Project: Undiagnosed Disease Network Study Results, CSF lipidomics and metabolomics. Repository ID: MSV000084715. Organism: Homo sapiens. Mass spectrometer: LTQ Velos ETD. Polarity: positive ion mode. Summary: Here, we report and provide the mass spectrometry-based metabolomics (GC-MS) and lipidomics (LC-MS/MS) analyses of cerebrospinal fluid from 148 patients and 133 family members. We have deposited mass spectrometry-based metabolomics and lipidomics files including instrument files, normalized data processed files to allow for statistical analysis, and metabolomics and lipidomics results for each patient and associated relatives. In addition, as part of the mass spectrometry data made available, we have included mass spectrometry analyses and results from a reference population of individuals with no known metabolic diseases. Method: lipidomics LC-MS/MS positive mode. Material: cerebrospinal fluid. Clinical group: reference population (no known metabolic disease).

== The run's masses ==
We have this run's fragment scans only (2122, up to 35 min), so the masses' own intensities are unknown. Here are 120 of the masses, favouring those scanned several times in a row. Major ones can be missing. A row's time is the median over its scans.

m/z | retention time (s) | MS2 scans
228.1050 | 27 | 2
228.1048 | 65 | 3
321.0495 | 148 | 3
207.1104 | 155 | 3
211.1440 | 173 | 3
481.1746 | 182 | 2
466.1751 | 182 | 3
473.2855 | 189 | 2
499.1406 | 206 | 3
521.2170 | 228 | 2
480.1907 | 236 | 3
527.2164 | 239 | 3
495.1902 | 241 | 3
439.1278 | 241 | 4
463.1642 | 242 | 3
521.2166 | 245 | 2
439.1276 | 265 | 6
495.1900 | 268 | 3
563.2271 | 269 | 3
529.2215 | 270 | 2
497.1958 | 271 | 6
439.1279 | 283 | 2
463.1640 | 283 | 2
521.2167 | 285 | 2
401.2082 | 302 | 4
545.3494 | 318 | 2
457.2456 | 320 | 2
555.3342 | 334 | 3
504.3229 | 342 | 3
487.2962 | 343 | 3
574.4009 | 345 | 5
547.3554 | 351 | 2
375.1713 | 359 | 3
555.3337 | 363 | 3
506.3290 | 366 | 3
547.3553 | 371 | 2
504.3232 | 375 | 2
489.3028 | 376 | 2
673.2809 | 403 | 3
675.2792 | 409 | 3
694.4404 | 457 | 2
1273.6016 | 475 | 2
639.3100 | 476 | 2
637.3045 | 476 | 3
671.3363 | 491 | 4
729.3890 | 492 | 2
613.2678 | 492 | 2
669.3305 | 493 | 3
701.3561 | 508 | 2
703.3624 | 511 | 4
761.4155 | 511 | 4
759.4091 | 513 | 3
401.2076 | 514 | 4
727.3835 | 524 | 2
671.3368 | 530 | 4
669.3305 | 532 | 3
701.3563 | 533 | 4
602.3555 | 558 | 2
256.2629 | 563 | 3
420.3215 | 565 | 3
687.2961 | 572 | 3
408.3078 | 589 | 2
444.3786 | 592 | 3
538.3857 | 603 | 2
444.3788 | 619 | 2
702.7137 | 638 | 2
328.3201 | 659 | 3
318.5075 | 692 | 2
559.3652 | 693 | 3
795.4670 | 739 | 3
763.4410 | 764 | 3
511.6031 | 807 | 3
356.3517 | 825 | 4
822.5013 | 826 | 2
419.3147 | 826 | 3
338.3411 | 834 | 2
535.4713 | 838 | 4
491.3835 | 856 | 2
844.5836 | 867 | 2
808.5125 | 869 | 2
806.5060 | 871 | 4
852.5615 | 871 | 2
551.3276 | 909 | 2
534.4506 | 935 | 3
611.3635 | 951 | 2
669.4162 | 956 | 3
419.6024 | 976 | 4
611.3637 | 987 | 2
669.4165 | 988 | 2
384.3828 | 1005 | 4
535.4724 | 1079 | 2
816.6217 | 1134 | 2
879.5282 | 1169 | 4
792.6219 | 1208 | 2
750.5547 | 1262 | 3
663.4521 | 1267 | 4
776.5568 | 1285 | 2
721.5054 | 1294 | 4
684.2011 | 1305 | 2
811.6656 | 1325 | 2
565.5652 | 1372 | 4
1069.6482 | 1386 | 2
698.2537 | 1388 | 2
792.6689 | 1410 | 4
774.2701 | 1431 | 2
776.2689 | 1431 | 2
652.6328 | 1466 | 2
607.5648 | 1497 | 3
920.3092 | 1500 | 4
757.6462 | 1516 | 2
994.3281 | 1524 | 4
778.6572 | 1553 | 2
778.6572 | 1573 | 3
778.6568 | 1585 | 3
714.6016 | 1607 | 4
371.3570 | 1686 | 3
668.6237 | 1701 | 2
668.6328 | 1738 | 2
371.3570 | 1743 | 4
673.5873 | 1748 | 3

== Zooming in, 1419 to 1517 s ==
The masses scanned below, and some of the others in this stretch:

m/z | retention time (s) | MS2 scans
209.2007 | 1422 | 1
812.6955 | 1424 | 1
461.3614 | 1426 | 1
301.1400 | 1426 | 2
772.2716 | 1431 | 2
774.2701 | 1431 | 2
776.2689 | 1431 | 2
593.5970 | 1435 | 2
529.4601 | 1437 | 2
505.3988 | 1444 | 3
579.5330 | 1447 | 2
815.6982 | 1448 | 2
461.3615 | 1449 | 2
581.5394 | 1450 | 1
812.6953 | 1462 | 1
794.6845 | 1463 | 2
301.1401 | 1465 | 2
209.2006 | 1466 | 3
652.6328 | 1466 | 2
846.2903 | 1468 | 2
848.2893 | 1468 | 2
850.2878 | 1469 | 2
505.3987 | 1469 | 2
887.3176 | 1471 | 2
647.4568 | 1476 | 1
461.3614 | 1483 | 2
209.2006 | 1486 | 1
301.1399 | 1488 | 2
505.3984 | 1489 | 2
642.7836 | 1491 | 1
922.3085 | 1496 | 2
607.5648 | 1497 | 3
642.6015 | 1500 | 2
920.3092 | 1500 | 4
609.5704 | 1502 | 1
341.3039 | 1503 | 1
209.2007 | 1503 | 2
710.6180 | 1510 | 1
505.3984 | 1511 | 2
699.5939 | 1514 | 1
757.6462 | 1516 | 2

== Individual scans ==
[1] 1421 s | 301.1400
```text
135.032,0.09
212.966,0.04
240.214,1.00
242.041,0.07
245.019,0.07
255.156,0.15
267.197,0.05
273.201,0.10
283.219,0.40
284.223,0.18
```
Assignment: Tentative composition C16H22NaO4+. A better scan would help confirm this.

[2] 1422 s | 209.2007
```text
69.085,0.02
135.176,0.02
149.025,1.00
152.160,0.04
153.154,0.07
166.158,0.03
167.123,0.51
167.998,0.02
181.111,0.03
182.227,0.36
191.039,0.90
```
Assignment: Ion formula C13H25N2+; adduct and structure open. A better scan would help confirm this. Much of the strong signal is not assigned to this ion.

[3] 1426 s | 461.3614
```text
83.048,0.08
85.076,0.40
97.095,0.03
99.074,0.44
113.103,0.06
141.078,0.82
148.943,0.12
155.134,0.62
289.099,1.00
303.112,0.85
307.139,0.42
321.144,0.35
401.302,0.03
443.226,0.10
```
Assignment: Ion formula C29H49O4+; adduct and structure open. A better scan would help confirm this. Much of the strong signal is not assigned to this ion.

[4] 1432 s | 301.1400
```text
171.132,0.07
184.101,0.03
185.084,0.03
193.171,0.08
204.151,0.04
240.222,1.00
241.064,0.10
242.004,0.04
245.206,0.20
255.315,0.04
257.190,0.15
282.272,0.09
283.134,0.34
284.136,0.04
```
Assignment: Tentative composition C16H22NaO4+. A better scan would help confirm this.

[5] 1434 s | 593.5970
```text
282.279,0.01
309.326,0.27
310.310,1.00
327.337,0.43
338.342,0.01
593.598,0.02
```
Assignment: [M+H]+ of C38H76N2O2; probably CCCCCCCCCCCCCCCCCC(=O)NCCNC(=O)CCCCCCCCCCCCCCCCC or a near isomer. Confidence 0.75.
Peaks: 309.326: C20H41N2+; 310.310: C20H40NO+; 327.337: C20H43N2O+; 593.598: C38H77N2O2+ precursor

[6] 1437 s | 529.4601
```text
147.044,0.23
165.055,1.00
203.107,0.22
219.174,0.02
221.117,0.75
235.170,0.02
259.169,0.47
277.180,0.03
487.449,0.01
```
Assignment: Tentatively CCCCCCCCCCCCCCCCCCOC(=O)C=Cc1cc(C(C)(C)C)c(O)c(C(C)(C)C)c1 or a related isomer (C35H60O3, [M+H]+). Confidence 0.70.
Peaks: 147.044: C9H7O2+; 165.055: C9H9O3+; 203.107: C13H15O2+; 221.117: C13H17O3+; 259.169: C17H23O2+

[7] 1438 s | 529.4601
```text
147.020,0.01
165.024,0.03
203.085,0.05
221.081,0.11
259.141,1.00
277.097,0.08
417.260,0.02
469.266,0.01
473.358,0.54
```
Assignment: Ion formula C35H61O3+; adduct and structure open. A better scan would help confirm this. Much of the strong signal is not assigned to this ion.

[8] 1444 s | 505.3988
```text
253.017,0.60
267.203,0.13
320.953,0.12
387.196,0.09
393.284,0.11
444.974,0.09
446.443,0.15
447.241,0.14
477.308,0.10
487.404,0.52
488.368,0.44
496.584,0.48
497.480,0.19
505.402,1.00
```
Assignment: Tentative composition C30H53N2O4+. A better scan would help confirm this.

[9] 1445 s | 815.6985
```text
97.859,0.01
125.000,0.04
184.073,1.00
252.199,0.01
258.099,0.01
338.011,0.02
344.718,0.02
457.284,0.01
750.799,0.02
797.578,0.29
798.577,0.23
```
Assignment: Level 3: SM 42:1;O2 | C47H95N2O6P | [M+H]+. Sum composition; the individual chains are not resolved.
Peaks: 184.073: C5H15NO4P+

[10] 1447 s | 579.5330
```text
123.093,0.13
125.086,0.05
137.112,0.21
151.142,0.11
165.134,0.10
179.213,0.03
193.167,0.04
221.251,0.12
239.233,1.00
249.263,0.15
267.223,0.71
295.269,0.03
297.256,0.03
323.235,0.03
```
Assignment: Tentative composition C37H71O4+. A better scan would help confirm this.

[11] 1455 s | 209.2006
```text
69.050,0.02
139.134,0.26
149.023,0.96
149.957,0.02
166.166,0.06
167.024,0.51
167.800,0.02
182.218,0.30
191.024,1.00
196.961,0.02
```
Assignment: Ion formula C13H25N2+; adduct and structure open. A better scan would help confirm this. Much of the strong signal is not assigned to this ion.

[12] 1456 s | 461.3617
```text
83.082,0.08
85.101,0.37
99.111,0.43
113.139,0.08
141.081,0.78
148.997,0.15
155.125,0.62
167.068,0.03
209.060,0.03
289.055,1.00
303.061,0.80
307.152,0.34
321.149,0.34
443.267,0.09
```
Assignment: Tentative composition C29H49O4+. A better scan would help confirm this. Much of the strong signal is not assigned to this ion.

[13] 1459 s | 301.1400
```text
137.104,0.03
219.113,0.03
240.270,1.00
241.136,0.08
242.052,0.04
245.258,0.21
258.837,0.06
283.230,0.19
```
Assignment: Ion formula C16H22NaO4+; adduct and structure open. Another ion of the same compound would help confirm this.

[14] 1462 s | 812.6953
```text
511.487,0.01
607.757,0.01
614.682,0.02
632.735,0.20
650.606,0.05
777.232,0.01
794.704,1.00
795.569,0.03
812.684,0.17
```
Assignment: Ion formula C48H94NO8+; adduct and structure open. A better scan would help confirm this. Much of the strong signal is not assigned to this ion.

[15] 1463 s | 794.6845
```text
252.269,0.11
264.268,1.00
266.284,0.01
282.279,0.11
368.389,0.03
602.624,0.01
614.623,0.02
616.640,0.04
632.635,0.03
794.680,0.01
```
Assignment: Probably HexCer 42:1;O2, C48H93NO8, as [M+H-H2O]+. A better scan would help confirm this. Confidence 0.74.
Peaks: 252.269: C17H34N+; 264.268: C18H34N+; 282.279: C18H36NO+; 616.640: C42H82NO+; 794.680: C48H92NO7+ precursor

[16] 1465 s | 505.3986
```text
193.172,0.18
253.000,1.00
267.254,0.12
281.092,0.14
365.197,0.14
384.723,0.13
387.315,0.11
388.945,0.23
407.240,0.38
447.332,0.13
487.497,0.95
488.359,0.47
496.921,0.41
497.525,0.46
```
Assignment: Tentative composition C30H53N2O4+. A better scan would help confirm this. Much of the strong signal is not assigned to this ion.

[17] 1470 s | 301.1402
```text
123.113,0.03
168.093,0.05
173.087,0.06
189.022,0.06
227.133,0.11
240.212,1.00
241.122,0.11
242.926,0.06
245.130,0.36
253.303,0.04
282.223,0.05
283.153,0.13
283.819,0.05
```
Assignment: Ion formula C16H22NaO4+; adduct and structure open. Another ion of the same compound would help confirm this.

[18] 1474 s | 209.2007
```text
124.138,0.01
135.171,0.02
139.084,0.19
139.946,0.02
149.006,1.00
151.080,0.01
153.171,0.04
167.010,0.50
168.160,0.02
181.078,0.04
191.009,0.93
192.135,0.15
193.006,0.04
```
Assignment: Ion formula C13H25N2+; adduct and structure open. A better scan would help confirm this. Much of the strong signal is not assigned to this ion.

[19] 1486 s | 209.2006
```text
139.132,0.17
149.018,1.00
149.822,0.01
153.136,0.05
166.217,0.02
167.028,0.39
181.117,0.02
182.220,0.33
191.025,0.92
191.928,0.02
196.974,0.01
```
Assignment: Ion formula C13H25N2+; adduct and structure open. A better scan would help confirm this. Much of the strong signal is not assigned to this ion.

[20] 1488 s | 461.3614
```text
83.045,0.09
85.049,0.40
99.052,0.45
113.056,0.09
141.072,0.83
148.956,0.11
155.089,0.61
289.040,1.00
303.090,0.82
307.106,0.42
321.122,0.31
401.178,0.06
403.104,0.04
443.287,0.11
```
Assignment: Tentative composition C29H49O4+. A better scan would help confirm this. Much of the strong signal is not assigned to this ion.

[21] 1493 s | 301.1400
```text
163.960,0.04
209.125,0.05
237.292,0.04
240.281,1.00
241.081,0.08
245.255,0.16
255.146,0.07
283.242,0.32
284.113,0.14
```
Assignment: Tentative composition C16H22NaO4+. Another ion of the same compound would help confirm this.

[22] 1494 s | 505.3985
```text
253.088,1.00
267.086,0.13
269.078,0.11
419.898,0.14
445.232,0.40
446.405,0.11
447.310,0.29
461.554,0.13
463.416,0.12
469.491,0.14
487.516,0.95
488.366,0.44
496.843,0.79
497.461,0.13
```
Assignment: Tentative composition C30H53N2O4+. A better scan would help confirm this.

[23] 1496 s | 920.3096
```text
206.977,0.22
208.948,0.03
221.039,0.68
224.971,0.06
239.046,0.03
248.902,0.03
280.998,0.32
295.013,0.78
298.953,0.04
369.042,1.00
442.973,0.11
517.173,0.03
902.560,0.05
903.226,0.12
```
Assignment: Reads as siloxane background ion. A better scan would help confirm this. Confidence 0.93.

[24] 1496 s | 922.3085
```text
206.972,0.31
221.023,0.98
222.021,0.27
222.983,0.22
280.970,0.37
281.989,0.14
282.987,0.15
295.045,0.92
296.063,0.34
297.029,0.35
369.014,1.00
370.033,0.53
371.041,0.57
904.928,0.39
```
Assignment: Reads as siloxane background ion. A better scan would help confirm this. Confidence 0.93.

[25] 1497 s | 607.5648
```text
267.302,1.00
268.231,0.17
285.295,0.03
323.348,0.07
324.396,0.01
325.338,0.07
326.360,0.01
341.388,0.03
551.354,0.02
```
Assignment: Ion formula C39H75O4+; adduct and structure open. Confidence 0.98. Class: Glycerolipids. A better scan would help confirm this.
Peaks: 267.302: C19H39+

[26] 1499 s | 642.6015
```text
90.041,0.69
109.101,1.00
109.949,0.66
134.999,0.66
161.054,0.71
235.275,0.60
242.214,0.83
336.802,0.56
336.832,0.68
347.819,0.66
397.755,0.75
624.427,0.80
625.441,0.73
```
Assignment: Likely formula C39H76O5 ([M+NH4]+, ion C39H80NO5+).

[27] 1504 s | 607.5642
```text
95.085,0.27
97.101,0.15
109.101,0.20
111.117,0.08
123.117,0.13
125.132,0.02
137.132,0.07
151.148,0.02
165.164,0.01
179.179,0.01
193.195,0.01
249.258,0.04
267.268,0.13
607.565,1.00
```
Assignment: Ion formula C39H75O4+; adduct and structure open. Confidence 1.00.
Peaks: 95.085: C7H11+; 97.101: C7H13+; 109.101: C8H13+; 111.117: C8H15+; 123.117: C9H15+; 125.132: C9H17+; 137.132: C10H17+; 151.148: C11H19+; 165.164: C12H21+; 249.258: C18H33+; 267.268: C18H35O+; 607.565: C39H75O4+ precursor

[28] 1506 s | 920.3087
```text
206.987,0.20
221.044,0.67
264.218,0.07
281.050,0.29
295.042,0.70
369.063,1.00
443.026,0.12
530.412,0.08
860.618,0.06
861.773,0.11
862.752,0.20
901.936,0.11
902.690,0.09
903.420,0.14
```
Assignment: Reads as siloxane background ion. A better scan would help confirm this. Confidence 0.93.

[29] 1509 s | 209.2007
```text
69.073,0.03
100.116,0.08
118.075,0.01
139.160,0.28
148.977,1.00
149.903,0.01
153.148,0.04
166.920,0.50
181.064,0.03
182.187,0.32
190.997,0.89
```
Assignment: Ion formula C13H25N2+; adduct and structure open. A better scan would help confirm this. Much of the strong signal is not assigned to this ion.

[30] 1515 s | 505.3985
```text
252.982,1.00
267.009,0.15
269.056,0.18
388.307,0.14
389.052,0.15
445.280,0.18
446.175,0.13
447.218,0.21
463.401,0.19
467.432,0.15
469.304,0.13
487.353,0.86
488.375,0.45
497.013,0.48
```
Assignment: Neutral losses: NH3 to 488.375.

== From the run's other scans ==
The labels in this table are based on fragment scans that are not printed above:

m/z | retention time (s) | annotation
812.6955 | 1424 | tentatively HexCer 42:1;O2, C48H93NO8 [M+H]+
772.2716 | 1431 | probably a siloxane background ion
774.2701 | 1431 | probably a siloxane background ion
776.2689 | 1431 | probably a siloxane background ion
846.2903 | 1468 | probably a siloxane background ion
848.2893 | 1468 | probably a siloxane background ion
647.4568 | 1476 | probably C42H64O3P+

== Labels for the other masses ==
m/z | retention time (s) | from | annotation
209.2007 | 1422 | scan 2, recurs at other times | probably C13H25N2+ (the spectrum may be mixed) (perhaps background, or a peak's tail)
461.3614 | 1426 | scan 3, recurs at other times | probably C29H49O4+ (the spectrum may be mixed) (perhaps background, or a peak's tail)
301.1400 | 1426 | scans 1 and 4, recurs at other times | tentatively C16H22NaO4+ (perhaps background, or a peak's tail)
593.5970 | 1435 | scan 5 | likely CCCCCCCCCCCCCCCCCC(=O)NCCNC(=O)CCCCCCCCCCCCCCCCC or an isomer, C38H76N2O2 [M+H]+, usually a lab contaminant
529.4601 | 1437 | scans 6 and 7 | tentatively CCCCCCCCCCCCCCCCCCOC(=O)C=Cc1cc(C(C)(C)C)c(O)c(C(C)(C)C)c1 or an isomer, C35H60O3 [M+H]+, usually a lab contaminant
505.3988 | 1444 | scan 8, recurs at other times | tentatively C30H53N2O4+ (perhaps background, or a peak's tail)
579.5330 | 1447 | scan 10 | tentatively C37H71O4+
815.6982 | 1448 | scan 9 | SM 42:1;O2, C47H95N2O6P [M+H]+
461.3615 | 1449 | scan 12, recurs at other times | tentatively C29H49O4+ (the spectrum may be mixed) (perhaps background, or a peak's tail)
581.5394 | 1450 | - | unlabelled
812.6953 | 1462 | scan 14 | probably C48H94NO8+ (the spectrum may be mixed)
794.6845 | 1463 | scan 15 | likely HexCer 42:1;O2, C48H93NO8 [M+H-H2O]+
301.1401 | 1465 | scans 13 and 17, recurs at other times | probably C16H22NaO4+ (perhaps background, or a peak's tail)
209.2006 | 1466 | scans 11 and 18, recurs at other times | probably C13H25N2+ (the spectrum may be mixed) (perhaps background, or a peak's tail)
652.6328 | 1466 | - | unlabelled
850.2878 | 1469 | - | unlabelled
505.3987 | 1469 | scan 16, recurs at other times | tentatively C30H53N2O4+ (the spectrum may be mixed) (perhaps background, or a peak's tail)
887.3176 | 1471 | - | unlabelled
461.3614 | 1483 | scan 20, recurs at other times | tentatively C29H49O4+ (the spectrum may be mixed) (perhaps background, or a peak's tail)
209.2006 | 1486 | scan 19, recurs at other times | probably C13H25N2+ (the spectrum may be mixed) (perhaps background, or a peak's tail)
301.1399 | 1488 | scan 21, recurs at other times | tentatively C16H22NaO4+ (perhaps background, or a peak's tail)
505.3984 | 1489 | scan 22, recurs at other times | tentatively C30H53N2O4+ (perhaps background, or a peak's tail)
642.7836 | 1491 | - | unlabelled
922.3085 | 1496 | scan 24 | probably a siloxane background ion
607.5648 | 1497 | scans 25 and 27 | probably C39H75O4+
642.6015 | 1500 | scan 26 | probably C39H76O5 [M+NH4]+
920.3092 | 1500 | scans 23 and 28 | probably a siloxane background ion
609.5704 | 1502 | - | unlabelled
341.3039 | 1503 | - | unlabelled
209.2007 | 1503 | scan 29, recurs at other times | probably C13H25N2+ (the spectrum may be mixed) (perhaps background, or a peak's tail)
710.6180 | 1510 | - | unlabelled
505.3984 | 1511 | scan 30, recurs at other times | unlabelled (perhaps background, or a peak's tail)
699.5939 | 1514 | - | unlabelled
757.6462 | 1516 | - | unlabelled